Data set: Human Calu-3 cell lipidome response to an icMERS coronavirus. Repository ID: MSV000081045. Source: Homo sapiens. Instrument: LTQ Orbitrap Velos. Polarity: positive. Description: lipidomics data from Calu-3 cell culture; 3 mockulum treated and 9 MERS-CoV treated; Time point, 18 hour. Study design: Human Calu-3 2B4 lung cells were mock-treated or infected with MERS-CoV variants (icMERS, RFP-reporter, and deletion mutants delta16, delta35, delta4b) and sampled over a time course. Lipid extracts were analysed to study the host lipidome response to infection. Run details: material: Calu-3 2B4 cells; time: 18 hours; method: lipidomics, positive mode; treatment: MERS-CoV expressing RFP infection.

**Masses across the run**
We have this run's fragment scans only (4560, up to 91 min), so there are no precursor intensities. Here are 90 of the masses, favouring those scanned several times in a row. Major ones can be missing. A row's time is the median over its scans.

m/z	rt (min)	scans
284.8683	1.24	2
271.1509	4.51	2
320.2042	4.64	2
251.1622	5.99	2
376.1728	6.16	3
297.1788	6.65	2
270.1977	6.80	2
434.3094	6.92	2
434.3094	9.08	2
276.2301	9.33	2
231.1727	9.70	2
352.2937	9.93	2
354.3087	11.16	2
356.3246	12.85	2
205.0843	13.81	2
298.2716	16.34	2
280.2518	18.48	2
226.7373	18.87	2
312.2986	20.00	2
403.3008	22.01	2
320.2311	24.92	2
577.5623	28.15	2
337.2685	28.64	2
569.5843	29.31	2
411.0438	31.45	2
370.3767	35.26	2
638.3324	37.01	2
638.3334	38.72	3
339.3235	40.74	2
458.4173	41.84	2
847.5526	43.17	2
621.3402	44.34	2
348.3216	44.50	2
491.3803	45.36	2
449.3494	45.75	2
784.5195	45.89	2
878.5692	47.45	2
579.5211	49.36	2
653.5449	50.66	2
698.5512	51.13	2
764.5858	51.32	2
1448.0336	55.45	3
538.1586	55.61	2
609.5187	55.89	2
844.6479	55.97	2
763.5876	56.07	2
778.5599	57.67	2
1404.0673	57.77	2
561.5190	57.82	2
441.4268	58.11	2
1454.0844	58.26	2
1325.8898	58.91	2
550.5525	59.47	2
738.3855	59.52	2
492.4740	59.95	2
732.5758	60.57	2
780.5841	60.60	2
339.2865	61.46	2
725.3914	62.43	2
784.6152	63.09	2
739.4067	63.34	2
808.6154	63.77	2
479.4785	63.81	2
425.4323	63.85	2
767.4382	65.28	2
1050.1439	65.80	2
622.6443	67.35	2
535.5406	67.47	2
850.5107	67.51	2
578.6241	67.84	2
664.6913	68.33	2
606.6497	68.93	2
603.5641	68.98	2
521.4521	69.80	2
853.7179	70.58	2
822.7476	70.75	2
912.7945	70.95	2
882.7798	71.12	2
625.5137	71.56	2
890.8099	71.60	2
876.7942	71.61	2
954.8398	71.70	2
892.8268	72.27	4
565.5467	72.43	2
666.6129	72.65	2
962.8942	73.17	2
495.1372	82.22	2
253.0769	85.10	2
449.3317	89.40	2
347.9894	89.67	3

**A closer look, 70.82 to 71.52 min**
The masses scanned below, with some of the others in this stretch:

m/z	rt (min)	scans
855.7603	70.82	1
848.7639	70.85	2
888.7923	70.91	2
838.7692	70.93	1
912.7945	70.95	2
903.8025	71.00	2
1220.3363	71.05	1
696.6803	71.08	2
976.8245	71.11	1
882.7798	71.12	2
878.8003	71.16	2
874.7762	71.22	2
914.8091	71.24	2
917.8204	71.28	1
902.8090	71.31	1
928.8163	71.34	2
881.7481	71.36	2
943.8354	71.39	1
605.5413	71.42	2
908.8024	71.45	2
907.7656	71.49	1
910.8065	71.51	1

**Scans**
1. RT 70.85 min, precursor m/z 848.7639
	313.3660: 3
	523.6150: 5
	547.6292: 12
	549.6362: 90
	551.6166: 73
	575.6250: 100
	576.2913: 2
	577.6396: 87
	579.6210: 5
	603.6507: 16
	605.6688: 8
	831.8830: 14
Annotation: Tentative composition C53H102NO6+.

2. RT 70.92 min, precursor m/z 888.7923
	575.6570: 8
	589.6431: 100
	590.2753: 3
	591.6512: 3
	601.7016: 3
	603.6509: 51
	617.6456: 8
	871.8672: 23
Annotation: Ion formula C56H106NO6+; adduct and structure open. This scan alone may not settle the call. Some main peaks are unassigned, so the spectrum may be mixed.

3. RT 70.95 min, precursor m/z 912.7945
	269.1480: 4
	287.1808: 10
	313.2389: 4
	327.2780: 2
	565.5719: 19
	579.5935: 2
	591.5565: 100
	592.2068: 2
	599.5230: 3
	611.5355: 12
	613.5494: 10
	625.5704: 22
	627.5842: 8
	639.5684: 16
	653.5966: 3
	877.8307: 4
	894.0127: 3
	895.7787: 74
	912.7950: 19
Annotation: Tentative composition C58H106NO6+.
Fragment ions: 611.5355 C41H71O3+; 639.5684 C43H75O3+; 912.7950 C58H106NO6+ precursor

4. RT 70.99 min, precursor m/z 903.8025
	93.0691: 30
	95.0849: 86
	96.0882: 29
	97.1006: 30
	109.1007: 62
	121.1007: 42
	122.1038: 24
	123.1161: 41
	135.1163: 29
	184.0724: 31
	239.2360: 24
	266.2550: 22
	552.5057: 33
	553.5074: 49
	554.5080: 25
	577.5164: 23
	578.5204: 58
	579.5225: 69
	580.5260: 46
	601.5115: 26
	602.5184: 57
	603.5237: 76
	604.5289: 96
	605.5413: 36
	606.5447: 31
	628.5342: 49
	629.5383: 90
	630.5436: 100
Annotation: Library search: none. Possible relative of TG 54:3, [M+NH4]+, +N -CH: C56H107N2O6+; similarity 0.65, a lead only. Formula: undetermined. By mass alone: 135.1163 C10H15+, 123.1161 C9H15+, 121.1007 C9H13+, 109.1007 C8H13+, 97.1006 C7H13+, 95.0849 C7H11+, 93.0691 C7H9+.

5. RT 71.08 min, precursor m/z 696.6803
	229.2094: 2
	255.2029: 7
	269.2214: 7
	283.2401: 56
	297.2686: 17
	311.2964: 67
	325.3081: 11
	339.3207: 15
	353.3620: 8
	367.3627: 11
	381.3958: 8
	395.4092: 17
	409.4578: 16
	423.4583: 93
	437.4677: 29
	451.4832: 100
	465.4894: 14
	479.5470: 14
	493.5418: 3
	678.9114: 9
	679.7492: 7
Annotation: Tentative composition C44H90NO4+. This scan alone may not settle the call.

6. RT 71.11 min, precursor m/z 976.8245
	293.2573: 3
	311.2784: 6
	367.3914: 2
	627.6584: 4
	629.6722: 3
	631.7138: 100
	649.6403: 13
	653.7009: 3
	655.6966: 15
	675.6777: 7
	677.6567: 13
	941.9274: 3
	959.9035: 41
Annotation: Tentative composition C63H110NO6+.

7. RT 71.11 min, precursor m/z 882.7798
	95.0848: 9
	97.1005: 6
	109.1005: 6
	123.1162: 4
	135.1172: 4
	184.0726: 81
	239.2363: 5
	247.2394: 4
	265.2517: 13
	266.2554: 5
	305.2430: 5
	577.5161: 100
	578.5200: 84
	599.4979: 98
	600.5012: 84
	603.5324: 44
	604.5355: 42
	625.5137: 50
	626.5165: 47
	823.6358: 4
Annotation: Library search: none. Formula: undetermined. By mass alone: 109.1005 C8H13+, 97.1005 C7H13+, 95.0848 C7H11+.

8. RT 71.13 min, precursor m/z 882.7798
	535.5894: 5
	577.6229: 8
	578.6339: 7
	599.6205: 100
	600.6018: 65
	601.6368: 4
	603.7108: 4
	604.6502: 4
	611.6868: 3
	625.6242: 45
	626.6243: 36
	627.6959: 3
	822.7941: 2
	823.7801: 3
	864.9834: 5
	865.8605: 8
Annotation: Tentative composition C57H104NO5+. This scan alone may not settle the call.

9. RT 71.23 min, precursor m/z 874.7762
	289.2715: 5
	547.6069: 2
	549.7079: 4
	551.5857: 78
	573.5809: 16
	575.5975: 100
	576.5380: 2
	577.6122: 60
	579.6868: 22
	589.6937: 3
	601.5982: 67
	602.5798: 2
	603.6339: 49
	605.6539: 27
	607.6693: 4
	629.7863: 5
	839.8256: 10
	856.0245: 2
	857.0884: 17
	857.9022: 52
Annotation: Tentative composition C55H104NO6+. This scan alone may not settle the call.

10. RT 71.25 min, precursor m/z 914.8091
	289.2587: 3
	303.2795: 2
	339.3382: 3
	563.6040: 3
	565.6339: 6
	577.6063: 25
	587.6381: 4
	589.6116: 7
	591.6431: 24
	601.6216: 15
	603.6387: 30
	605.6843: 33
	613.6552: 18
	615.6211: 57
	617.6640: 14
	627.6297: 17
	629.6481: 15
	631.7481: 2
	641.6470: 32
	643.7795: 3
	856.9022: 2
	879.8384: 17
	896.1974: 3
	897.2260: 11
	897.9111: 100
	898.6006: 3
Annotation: Tentative composition C58H108NO6+.

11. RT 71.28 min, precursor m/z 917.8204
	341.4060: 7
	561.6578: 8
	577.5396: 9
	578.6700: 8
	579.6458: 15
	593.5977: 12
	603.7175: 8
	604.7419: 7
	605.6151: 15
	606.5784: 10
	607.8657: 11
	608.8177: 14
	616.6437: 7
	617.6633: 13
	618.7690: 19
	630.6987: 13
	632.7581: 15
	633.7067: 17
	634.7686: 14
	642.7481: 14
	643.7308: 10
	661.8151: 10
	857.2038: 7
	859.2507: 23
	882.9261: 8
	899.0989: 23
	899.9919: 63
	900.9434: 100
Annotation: Tentative composition C57H109N2O6+. This scan alone may not settle the call.

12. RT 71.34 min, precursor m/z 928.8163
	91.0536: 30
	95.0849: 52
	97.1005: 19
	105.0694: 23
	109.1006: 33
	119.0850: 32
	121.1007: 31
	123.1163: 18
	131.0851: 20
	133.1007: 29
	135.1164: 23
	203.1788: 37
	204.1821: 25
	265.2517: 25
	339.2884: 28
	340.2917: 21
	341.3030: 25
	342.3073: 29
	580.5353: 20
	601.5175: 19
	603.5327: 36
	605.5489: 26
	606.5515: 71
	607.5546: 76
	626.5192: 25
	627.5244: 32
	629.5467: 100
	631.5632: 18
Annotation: Tentative composition C59H108NO6+.

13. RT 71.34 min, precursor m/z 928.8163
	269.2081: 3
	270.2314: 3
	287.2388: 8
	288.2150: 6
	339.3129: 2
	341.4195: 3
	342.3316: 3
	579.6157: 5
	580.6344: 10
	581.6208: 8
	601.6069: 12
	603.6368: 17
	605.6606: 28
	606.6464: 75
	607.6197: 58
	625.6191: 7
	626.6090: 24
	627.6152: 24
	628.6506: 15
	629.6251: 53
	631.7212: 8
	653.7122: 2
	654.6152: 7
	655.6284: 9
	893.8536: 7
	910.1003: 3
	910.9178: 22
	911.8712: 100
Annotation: Ion formula C59H108NO6+; adduct and structure open. What was isolated is the M+2 isotope of that ion.

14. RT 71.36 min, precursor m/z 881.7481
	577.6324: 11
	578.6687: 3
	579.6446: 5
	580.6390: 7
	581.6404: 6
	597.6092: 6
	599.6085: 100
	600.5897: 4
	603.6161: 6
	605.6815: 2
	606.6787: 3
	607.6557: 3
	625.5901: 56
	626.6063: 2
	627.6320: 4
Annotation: Likely formula C55H102O6 ([M+Na]+, ion C55H102NaO6+). Likely class: Glycerolipids. This scan alone may not settle the call.
Fragment ions: 625.5901 C43H77O2+

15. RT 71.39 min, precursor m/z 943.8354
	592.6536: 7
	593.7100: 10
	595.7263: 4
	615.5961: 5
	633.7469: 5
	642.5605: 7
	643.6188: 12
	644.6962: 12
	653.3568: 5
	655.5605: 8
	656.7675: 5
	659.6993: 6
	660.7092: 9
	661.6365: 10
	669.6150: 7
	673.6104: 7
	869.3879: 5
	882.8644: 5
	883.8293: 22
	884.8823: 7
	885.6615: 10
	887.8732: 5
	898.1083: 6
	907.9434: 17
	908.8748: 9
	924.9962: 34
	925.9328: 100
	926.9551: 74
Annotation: Ion formula C59H111N2O6+; adduct and structure open. Another ion of the same compound would help confirm this.

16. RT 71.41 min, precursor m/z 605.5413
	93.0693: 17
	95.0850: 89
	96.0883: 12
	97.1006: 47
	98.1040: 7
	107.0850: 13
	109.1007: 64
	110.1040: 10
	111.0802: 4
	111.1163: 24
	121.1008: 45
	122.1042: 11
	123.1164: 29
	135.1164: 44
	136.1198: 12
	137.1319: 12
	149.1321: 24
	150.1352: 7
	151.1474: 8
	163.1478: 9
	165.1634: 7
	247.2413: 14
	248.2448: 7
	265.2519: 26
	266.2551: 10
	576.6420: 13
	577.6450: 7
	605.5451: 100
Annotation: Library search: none. Formula: undetermined. By mass alone: 165.1634 C12H21+, 163.1478 C12H19+, 151.1474 C11H19+, 149.1321 C11H17+, 137.1319 C10H17+, 135.1164 C10H15+, 123.1164 C9H15+, 121.1008 C9H13+, 111.1163 C8H15+, 111.0802 C7H11O+, 109.1007 C8H13+, 107.0850 C8H11+, 97.1006 C7H13+, 95.0850 C7H11+, 93.0693 C7H9+.

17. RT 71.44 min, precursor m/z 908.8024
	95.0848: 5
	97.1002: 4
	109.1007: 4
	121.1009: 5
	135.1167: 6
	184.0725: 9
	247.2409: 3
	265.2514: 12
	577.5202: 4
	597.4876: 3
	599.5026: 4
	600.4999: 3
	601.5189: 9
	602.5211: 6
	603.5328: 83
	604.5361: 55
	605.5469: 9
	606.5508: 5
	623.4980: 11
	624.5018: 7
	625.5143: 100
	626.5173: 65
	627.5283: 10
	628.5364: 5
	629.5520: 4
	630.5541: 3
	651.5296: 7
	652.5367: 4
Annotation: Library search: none. Formula: undetermined. By mass alone: 135.1167 C10H15+, 121.1009 C9H13+, 95.0848 C7H11+.

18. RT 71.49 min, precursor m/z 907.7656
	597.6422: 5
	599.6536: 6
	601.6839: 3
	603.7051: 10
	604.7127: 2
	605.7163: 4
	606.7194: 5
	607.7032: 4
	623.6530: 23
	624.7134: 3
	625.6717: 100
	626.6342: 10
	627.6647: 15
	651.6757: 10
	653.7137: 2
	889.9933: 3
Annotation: Ion formula C57H104NaO6+; adduct and structure open. This scan alone may not settle the call.

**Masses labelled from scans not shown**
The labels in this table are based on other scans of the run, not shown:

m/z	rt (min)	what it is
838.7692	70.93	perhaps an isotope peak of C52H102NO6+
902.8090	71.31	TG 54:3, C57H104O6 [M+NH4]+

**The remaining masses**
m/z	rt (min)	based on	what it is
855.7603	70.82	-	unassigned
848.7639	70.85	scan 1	tentatively C53H102NO6+
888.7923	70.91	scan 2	probably C56H106NO6+ (the spectrum may be mixed)
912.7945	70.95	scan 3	tentatively C58H106NO6+
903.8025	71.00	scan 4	unassigned
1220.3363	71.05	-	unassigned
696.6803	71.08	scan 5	tentatively C44H90NO4+
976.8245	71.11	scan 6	tentatively C63H110NO6+
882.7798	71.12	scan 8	tentatively C57H104NO5+
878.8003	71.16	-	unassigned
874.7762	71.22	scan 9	tentatively C55H104NO6+
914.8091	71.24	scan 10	tentatively C58H108NO6+
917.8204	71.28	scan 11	tentatively C57H109N2O6+
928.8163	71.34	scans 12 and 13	perhaps an isotope peak of C59H108NO6+
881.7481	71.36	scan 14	probably C55H102O6 [M+Na]+
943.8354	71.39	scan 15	probably C59H111N2O6+
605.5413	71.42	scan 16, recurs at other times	unassigned (perhaps background, or a peak's tail)
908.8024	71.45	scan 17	unassigned
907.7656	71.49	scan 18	probably C57H104NaO6+
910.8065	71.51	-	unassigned